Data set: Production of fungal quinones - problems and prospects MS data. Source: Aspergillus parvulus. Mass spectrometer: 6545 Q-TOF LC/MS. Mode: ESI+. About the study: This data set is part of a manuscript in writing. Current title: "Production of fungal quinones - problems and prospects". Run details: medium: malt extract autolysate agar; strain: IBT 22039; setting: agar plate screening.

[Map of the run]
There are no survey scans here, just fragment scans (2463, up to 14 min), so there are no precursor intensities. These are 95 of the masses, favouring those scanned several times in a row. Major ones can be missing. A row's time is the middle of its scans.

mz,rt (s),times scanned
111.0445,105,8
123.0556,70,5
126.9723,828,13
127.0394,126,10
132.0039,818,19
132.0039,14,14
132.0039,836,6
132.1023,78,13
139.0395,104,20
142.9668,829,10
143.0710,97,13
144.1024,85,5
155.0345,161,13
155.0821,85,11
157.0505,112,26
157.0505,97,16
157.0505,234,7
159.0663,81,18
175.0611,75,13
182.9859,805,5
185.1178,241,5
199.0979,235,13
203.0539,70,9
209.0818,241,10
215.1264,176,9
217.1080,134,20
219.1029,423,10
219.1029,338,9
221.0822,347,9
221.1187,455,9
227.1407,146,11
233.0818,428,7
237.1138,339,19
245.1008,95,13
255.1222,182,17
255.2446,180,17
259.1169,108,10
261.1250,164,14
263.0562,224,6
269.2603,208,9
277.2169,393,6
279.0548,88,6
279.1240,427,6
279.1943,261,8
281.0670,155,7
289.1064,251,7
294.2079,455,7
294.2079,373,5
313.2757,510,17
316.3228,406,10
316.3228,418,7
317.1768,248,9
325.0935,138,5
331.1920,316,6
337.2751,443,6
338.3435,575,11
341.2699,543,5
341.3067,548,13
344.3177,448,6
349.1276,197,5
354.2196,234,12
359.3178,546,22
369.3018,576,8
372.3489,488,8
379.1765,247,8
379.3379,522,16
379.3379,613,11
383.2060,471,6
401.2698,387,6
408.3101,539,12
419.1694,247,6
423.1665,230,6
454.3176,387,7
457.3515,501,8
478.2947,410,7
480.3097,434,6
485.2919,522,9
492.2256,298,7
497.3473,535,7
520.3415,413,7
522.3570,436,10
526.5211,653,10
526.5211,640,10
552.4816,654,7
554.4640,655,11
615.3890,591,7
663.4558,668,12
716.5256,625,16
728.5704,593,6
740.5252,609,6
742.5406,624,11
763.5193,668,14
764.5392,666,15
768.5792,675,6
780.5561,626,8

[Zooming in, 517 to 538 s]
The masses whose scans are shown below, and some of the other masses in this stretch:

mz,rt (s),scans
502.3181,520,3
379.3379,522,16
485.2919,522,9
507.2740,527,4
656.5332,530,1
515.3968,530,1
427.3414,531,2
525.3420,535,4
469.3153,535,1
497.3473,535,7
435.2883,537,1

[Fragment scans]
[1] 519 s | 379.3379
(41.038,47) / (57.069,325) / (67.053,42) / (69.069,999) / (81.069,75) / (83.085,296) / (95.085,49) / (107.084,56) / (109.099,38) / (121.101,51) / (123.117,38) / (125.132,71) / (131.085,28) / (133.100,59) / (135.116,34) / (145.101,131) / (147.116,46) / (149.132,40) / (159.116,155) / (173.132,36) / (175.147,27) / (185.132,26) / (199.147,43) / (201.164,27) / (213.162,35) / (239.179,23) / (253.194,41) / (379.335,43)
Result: Composition C28H43+; not identified further. Confidence 1.00. Likely class: Steroids and steroid derivatives.
Annotated peaks:
- 41.038: C3H5+
- 57.069: C4H9+
- 69.069: C5H9+
- 81.069: C6H9+
- 83.085: C6H11+
- 95.085: C7H11+
- 107.084: C8H11+
- 121.101: C9H13+
- 125.132: C9H17+
- 133.100: C10H13+
- 145.101: C11H13+
- 147.116: C11H15+
- 149.132: C11H17+
- 159.116: C12H15+
- 199.147: C15H19+ loss of C13H24
- 253.194: C19H25+ loss of C9H18
- 379.335: C28H43+ precursor
Ranked candidates:
- Ergosterol, CC(C)C(C)C=CC(C)C1CCC2C3=CC=C4CC(O)CCC4(C)C3CCC21C as [M+H-H2O]+ (0.26)
- CC(C)C(C)C=CC(C)C1CCC2C3C(O)C=C4CC(O)CCC4(C)C3CCC12C as [M+H-2H2O]+ (0.08)
- CC1=C(C=CC2=CCCC3(C)C2CCC3C(C)C=CC(C)C(C)C)CC(O)CC1 as [M+H-H2O]+ (0.04)
- ergosta-7,22-diene-3beta,6beta-diol, CC(C)C(C)C=CC(C)C1CCC2C3=CC(O)C4CC(O)CCC4(C)C3CCC21C as [M+H-2H2O]+ (0.03)
- not listed (0.59)

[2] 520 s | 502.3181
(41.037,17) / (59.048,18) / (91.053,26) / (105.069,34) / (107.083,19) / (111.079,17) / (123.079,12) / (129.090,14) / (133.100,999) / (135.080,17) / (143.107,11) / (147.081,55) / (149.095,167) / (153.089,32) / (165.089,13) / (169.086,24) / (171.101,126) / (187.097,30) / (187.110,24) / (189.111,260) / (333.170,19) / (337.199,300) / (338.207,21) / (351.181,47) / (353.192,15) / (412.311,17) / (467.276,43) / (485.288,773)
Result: Level 3: C29H40O6 | [M+NH4]+ | CCCc1ccc(C2OC(C(O)CO)C3OC(c4ccc(CCC)cc4)OC(CCC)C3O2)cc1 or isomer. (Benzenoids / Benzene and substituted derivatives).
Annotated peaks:
- 91.053: C7H7+
- 105.069: C8H9+
- 133.100: C10H13+
- 149.095: C10H13O+
- 171.101: C9H15O3+
- 189.111: C9H17O4+
- 485.288: C29H41O6+ loss of NH3

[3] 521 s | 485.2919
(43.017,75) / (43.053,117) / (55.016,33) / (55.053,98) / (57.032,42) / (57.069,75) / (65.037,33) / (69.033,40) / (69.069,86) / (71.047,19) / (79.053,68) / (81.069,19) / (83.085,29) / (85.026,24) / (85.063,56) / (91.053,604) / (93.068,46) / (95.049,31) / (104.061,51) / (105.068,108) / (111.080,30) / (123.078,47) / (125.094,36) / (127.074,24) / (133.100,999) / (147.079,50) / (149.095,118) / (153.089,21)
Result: Elutes with scan 2, and together they fit one molecule, C29H40O6, as [M+NH4]+ there and [M+H]+ here. Likely CCCc1ccc(C2OC(C(O)CO)C3OC(c4ccc(CCC)cc4)OC(CCC)C3O2)cc1 or a close isomer (C29H40O6, [M+H]+). Confidence 0.86.
Annotated peaks:
- 43.017: C2H3O+
- 43.053: C3H7+
- 57.069: C4H9+
- 69.069: C5H9+
- 79.053: C6H7+
- 85.063: C5H9O+
- 91.053: C7H7+
- 105.068: C8H9+
- 133.100: C10H13+
- 147.079: C10H11O+
- 149.095: C10H13O+
Ranked candidates for C29H40O6 [M+H]+:
- CCCc1ccc(C2OC(C(O)CO)C3OC(c4ccc(CCC)cc4)OC(CCC)C3O2)cc1 (0.48)
- CCCCC1OC(c2ccc(CCC)cc2)OC2C(C(O)CO)OC(c3ccc(CC)cc3)OC12 (in silico) (0.03)
- not listed (0.49)

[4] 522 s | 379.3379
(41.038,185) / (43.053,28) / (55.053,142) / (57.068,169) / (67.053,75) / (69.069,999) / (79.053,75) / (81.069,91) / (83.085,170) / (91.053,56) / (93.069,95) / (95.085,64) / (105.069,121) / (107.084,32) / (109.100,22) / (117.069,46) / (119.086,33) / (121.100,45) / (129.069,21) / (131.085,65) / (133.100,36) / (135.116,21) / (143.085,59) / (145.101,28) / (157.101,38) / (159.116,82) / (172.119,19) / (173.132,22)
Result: Composition C28H43+; not identified further. Confidence 0.98. Likely class: Steroids and steroid derivatives. This scan alone may not settle the call.
Annotated peaks:
- 41.038: C3H5+
- 55.053: C4H7+
- 69.069: C5H9+
- 79.053: C6H7+
- 81.069: C6H9+
- 83.085: C6H11+
- 91.053: C7H7+
- 93.069: C7H9+
- 95.085: C7H11+
- 105.069: C8H9+
- 117.069: C9H9+
- 121.100: C9H13+
- 131.085: C10H11+
- 143.085: C11H11+
- 159.116: C12H15+
Ranked candidates:
- Ergosterol, CC(C)C(C)C=CC(C)C1CCC2C3=CC=C4CC(O)CCC4(C)C3CCC21C as [M+H-H2O]+ (0.23)
- CC(C)C(C)C=CC(C)C1CCC2C3C(O)C=C4CC(O)CCC4(C)C3CCC12C as [M+H-2H2O]+ (0.07)
- CC1=C(C=CC2=CCCC3(C)C2CCC3C(C)C=CC(C)C(C)C)CC(O)CC1 as [M+H-H2O]+ (0.04)
- ergosta-7,22-diene-3beta,6beta-diol, CC(C)C(C)C=CC(C)C1CCC2C3=CC(O)C4CC(O)CCC4(C)C3CCC21C as [M+H-2H2O]+ (0.03)
- not listed (0.63)

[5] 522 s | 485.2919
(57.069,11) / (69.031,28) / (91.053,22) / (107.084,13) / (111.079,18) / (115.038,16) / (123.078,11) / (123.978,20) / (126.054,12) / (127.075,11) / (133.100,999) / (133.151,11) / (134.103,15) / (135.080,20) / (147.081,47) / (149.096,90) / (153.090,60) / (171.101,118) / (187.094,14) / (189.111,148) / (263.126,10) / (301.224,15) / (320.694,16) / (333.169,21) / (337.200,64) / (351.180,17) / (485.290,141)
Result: Comes out with scan 2, and the two masses fit one molecule, C29H40O6, as [M+NH4]+ there and [M+H]+ here. [M+H]+ of C29H40O6, probably CCCc1ccc(C2OC(C(O)CO)C3OC(c4ccc(CCC)cc4)OC(CCC)C3O2)cc1. Confidence 0.72. Likely class: Benzene and substituted derivatives.
Annotated peaks:
- 133.100: C10H13+
- 149.096: C10H13O+
- 153.090: C9H13O2+
- 171.101: C9H15O3+
- 189.111: C9H17O4+
- 337.200: C19H29O5+ loss of C10H12O
- 485.290: C29H41O6+ precursor
Ranked candidates for C29H40O6 [M+H]+:
- CCCc1ccc(C2OC(C(O)CO)C3OC(c4ccc(CCC)cc4)OC(CCC)C3O2)cc1 (0.72)
- not listed (0.28)

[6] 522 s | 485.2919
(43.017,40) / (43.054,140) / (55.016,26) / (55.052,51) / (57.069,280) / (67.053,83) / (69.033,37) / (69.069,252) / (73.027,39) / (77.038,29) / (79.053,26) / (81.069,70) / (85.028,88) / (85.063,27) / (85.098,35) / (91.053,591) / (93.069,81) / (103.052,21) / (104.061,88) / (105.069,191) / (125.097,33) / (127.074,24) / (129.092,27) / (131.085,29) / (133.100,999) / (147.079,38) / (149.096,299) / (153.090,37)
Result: Appears at about the same time as scan 2, and together they fit one molecule, C29H40O6, as [M+NH4]+ there and [M+H]+ here. Likely CCCc1ccc(C2OC(C(O)CO)C3OC(c4ccc(CCC)cc4)OC(CCC)C3O2)cc1 or a close isomer (C29H40O6, [M+H]+). Confidence 0.86.
Annotated peaks:
- 43.054: C3H7+
- 57.069: C4H9+
- 67.053: C5H7+
- 69.069: C5H9+
- 81.069: C6H9+
- 85.028: C4H5O2+
- 91.053: C7H7+
- 93.069: C7H9+
- 105.069: C8H9+
- 133.100: C10H13+
- 149.096: C10H13O+
Ranked candidates for C29H40O6 [M+H]+:
- CCCc1ccc(C2OC(C(O)CO)C3OC(c4ccc(CCC)cc4)OC(CCC)C3O2)cc1 (0.48)
- CCCCC1OC(c2ccc(CCC)cc2)OC2C(C(O)CO)OC(c3ccc(CC)cc3)OC12 (in silico) (0.03)
- not listed (0.49)

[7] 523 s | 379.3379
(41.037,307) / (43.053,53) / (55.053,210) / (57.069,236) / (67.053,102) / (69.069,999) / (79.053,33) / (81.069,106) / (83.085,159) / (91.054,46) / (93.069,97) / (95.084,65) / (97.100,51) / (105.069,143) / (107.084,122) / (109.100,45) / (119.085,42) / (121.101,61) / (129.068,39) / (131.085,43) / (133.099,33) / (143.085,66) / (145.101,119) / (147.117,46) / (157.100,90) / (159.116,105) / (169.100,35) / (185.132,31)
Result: Composition C28H43+; not identified further. Confidence 0.98. Likely class: Steroids and steroid derivatives. This scan alone may not settle the call.
Annotated peaks:
- 41.037: C3H5+
- 57.069: C4H9+
- 67.053: C5H7+
- 69.069: C5H9+
- 81.069: C6H9+
- 83.085: C6H11+
- 91.054: C7H7+
- 93.069: C7H9+
- 95.084: C7H11+
- 97.100: C7H13+
- 105.069: C8H9+
- 107.084: C8H11+
- 109.100: C8H13+
- 119.085: C9H11+
- 121.101: C9H13+
- 131.085: C10H11+
- 143.085: C11H11+
- 145.101: C11H13+
- 147.117: C11H15+
- 157.100: C12H13+
- 159.116: C12H15+
Ranked candidates:
- Ergosterol, CC(C)C(C)C=CC(C)C1CCC2C3=CC=C4CC(O)CCC4(C)C3CCC21C as [M+H-H2O]+ (0.23)
- CC(C)C(C)C=CC(C)C1CCC2C3C(O)C=C4CC(O)CCC4(C)C3CCC12C as [M+H-2H2O]+ (0.07)
- CC1=C(C=CC2=CCCC3(C)C2CCC3C(C)C=CC(C)C(C)C)CC(O)CC1 as [M+H-H2O]+ (0.04)
- ergosta-7,22-diene-3beta,6beta-diol, CC(C)C(C)C=CC(C)C1CCC2C3=CC(O)C4CC(O)CCC4(C)C3CCC21C as [M+H-2H2O]+ (0.03)
- not listed (0.63)

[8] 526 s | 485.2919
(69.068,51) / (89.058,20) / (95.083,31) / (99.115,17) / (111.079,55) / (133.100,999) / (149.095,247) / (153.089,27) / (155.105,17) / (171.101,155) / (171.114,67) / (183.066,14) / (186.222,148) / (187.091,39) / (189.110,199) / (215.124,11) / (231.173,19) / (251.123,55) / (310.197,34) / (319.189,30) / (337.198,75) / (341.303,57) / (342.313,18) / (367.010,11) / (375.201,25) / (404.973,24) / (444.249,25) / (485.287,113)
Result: Appears at about the same time as scan 2, and together they fit one molecule, C29H40O6, as [M+NH4]+ there and [M+H]+ here. Tentatively CCCc1ccc(C2OC(C(O)CO)C3OC(c4ccc(CCC)cc4)OC(CCC)C3O2)cc1 (C29H40O6, [M+H]+). Confidence 0.67. Likely class: Benzene and substituted derivatives.
Annotated peaks:
- 111.079: C7H11O+
- 133.100: C10H13+
- 149.095: C10H13O+
- 171.101: C9H15O3+
- 189.110: C9H17O4+
- 337.198: C19H29O5+ loss of C10H12O
- 485.287: C29H41O6+ precursor
Ranked candidates for C29H40O6 [M+H]+:
- CCCc1ccc(C2OC(C(O)CO)C3OC(c4ccc(CCC)cc4)OC(CCC)C3O2)cc1 (0.67)
- not listed (0.33)

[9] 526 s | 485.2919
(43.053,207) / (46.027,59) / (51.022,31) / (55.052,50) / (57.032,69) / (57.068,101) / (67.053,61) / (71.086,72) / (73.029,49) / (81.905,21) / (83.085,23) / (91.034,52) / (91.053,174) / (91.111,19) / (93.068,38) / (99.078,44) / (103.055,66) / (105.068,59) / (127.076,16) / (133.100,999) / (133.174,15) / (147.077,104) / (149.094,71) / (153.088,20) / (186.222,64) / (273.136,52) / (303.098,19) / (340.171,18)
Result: Appears at about the same time as scan 2, and together they fit one molecule, C29H40O6, as [M+NH4]+ there and [M+H]+ here. Likely CCCc1ccc(C2OC(C(O)CO)C3OC(c4ccc(CCC)cc4)OC(CCC)C3O2)cc1 or a close isomer (C29H40O6, [M+H]+). This scan alone may not settle the call. Confidence 0.80.
Annotated peaks:
- 67.053: C5H7+
- 73.029: C3H5O2+
- 91.053: C7H7+
- 105.068: C8H9+
- 133.100: C10H13+
- 149.094: C10H13O+
Ranked candidates for C29H40O6 [M+H]+:
- CCCc1ccc(C2OC(C(O)CO)C3OC(c4ccc(CCC)cc4)OC(CCC)C3O2)cc1 (0.43)
- CCCCC1OC(c2ccc(CCC)cc2)OC2C(C(O)CO)OC(c3ccc(CC)cc3)OC12 (in silico) (0.03)
- not listed (0.54)

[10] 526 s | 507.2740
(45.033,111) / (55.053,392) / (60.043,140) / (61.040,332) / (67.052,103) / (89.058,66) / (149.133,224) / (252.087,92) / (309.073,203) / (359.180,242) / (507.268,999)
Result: Comes out with scan 3, and the two masses fit one molecule, C29H40O6, as [M+H]+ there and [M+Na]+ here. The ion is then C29H40NaO6+.
Annotated peaks:
- 45.033: C2H5O+
- 55.053: C4H7+
- 309.073: C16H14NaO5+ loss of C13H26O
- 359.180: C19H28NaO5+ loss of C10H12O
- 507.268: C29H40NaO6+ precursor

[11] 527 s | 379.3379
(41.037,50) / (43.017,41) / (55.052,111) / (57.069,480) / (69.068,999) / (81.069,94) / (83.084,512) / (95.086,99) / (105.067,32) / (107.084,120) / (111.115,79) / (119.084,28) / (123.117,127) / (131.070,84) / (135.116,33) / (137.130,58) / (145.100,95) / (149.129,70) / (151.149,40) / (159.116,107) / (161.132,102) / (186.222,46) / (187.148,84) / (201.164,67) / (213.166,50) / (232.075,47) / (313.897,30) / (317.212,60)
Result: Composition C28H43+; not identified further. Confidence 0.98. Likely class: Steroids and steroid derivatives. This scan alone may not settle the call.
Annotated peaks:
- 57.069: C4H9+
- 69.068: C5H9+
- 81.069: C6H9+
- 95.086: C7H11+
- 111.115: C8H15+
- 145.100: C11H13+
- 159.116: C12H15+
Ranked candidates:
- Ergosterol, CC(C)C(C)C=CC(C)C1CCC2C3=CC=C4CC(O)CCC4(C)C3CCC21C as [M+H-H2O]+ (0.23)
- CC(C)C(C)C=CC(C)C1CCC2C3C(O)C=C4CC(O)CCC4(C)C3CCC12C as [M+H-2H2O]+ (0.07)
- CC1=C(C=CC2=CCCC3(C)C2CCC3C(C)C=CC(C)C(C)C)CC(O)CC1 as [M+H-H2O]+ (0.04)
- ergosta-7,22-diene-3beta,6beta-diol, CC(C)C(C)C=CC(C)C1CCC2C3=CC(O)C4CC(O)CCC4(C)C3CCC21C as [M+H-2H2O]+ (0.03)
- not listed (0.63)

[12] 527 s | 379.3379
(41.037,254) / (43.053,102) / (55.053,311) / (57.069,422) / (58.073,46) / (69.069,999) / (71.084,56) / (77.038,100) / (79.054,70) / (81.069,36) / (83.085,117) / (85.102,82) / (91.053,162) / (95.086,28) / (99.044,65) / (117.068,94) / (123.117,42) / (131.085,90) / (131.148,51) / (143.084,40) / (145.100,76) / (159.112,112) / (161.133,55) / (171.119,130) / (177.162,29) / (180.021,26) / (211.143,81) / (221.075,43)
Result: Ion formula probably C28H43+. This scan alone may not settle the call. Confidence 0.83.
Annotated peaks:
- 41.037: C3H5+
- 43.053: C3H7+
- 55.053: C4H7+
- 57.069: C4H9+
- 69.069: C5H9+
- 71.084: C5H11+
- 77.038: C6H5+
- 79.054: C6H7+
- 83.085: C6H11+
- 85.102: C6H13+
- 91.053: C7H7+
- 123.117: C9H15+
- 131.085: C10H11+
- 143.084: C11H11+
- 145.100: C11H13+
Ranked candidates:
- Ergosterol, CC(C)C(C)C=CC(C)C1CCC2C3=CC=C4CC(O)CCC4(C)C3CCC21C as [M+H-H2O]+ (0.19)
- Vitamin D2, C=C1CCC(O)CC1=CC=C1CCCC2(C)C1CCC2C(C)C=CC(C)C(C)C as [M+H-H2O]+ (0.05)
- CC(C)C(C)C=CC(C)C1CCC2C3CC=C4CC(O)CCC4(CO)C3CCC12C as [M+H-2H2O]+ (0.03)
- not listed (0.73)

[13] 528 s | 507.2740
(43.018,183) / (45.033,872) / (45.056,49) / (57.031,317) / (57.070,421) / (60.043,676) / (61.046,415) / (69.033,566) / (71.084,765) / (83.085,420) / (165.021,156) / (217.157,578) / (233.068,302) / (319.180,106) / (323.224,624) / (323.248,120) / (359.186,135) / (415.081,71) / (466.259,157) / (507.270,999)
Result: Appears at about the same time as scan 3, and together they fit one molecule, C29H40O6, as [M+H]+ there and [M+Na]+ here. Tentatively CCCc1ccc(C2OC(C(O)CO)C3OC(c4ccc(CCC)cc4)OC(CCC)C3O2)cc1 (C29H40O6, [M+Na]+). This scan alone may not settle the call. Confidence 0.67.
Annotated peaks:
- 43.018: C2H3O+
- 45.033: C2H5O+
- 57.070: C4H9+
- 69.033: C4H5O+
- 71.084: C5H11+
- 83.085: C6H11+
- 217.157: C15H21O+
- 507.270: C29H40NaO6+ precursor
Ranked candidates for C29H40O6 [M+Na]+:
- CCCc1ccc(C2OC(C(O)CO)C3OC(c4ccc(CCC)cc4)OC(CCC)C3O2)cc1 (0.67)
- not listed (0.33)

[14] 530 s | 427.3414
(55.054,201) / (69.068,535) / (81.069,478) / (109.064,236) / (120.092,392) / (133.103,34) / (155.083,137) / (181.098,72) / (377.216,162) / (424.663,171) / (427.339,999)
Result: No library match. Formula: undetermined. Fragments with one fitting formula: 81.069 C6H9+, 55.054 C4H7+.

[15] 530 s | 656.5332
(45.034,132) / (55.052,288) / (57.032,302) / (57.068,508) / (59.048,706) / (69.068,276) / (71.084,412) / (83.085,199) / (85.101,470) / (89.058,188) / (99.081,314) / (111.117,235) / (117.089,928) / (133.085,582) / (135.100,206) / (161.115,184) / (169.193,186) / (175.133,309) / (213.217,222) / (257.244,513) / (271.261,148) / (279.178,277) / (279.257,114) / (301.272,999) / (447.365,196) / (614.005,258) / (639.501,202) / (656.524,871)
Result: Ion C34H74NO10+, likely [M+NH4]+ of C34H70O10; structure open. Confidence 0.82. Likely class: Organooxygen compounds.
Annotated peaks:
- 45.034: C2H5O+
- 59.048: C3H7O+
- 71.084: C5H11+
- 83.085: C6H11+
- 85.101: C6H13+
- 99.081: C6H11O+
- 111.117: C8H15+
- 117.089: C6H13O2+
- 135.100: C6H15O3+
- 169.193: C12H25+
- 257.244: C16H33O2+
- 271.261: C17H35O2+
- 279.178: C13H27O6+
- 301.272: C18H37O3+
- 639.501: C34H71O10+ loss of NH3
- 656.524: C34H74NO10+ precursor
Ranked candidates for C34H70O10 [M+NH4]+:
- CCCCCCCCCCCCCCCCOCCOCCOCCOCCOCCOCCOCCOCCOCCO (0.38)
- not listed (0.62)

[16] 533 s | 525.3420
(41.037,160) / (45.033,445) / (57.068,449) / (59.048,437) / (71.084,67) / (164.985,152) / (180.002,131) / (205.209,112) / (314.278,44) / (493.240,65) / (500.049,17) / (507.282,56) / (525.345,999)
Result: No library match. Formula: undetermined. Fragments with one fitting formula: 59.048 C3H7O+, 45.033 C2H5O+.

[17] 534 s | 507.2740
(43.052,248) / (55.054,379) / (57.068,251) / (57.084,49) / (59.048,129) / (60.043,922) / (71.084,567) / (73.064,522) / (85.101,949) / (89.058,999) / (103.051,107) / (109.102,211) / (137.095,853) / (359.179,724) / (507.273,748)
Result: This mass peaks at the same time as that of scan 3, and the two masses fit one molecule, C29H40O6, as [M+H]+ there and [M+Na]+ here. Going by this scan only: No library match. Formula: undetermined. Fragments with one fitting formula: 137.095 C9H13O+, 85.101 C6H13+, 55.054 C4H7+.

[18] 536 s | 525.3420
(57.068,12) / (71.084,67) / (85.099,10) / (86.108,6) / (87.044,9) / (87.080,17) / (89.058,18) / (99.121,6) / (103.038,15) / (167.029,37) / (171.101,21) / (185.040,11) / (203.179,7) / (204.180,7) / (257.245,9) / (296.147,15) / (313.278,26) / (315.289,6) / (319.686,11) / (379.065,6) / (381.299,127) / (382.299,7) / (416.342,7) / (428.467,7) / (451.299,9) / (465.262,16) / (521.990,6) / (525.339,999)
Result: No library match. Formula: undetermined. Fragments with one fitting formula: 171.101 C9H15O3+, 103.038 C4H7O3+, 87.044 C4H7O2+, 71.084 C5H11+.

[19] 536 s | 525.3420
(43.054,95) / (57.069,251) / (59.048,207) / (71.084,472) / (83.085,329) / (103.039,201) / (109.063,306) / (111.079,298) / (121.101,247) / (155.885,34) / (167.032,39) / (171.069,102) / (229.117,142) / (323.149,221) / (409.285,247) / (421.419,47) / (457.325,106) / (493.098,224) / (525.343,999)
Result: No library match. Formula: undetermined. Fragments with one fitting formula: 121.101 C9H13+, 83.085 C6H11+, 71.084 C5H11+, 59.048 C3H7O+, 43.054 C3H7+.

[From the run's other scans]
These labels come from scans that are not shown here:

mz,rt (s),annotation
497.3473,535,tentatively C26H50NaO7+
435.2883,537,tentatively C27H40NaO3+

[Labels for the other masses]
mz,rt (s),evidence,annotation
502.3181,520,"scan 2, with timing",probably [M+NH4]+ of the molecule that gives 485.2919 (C29H40O6)
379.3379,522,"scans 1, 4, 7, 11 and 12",C28H43+
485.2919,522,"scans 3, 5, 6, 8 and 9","likely CCCc1ccc(C2OC(C(O)CO)C3OC(c4ccc(CCC)cc4)OC(CCC)C3O2)cc1 or an isomer, C29H40O6 [M+H]+"
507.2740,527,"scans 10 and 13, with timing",probably [M+Na]+ of the molecule that gives 485.2919 (C29H40O6)
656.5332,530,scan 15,probably C34H70O10 [M+NH4]+
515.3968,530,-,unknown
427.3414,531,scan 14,unknown
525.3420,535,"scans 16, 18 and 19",unknown
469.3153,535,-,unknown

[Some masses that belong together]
- At 522 s, 3 masses probably come from one molecule, likely CCCc1ccc(C2OC(C(O)CO)C3OC(c4ccc(CCC)cc4)OC(CCC)C3O2)cc1 or an isomer (C29H40O6): 485.2919 [M+H]+, 507.2740 [M+Na]+ and 502.3181 [M+NH4]+.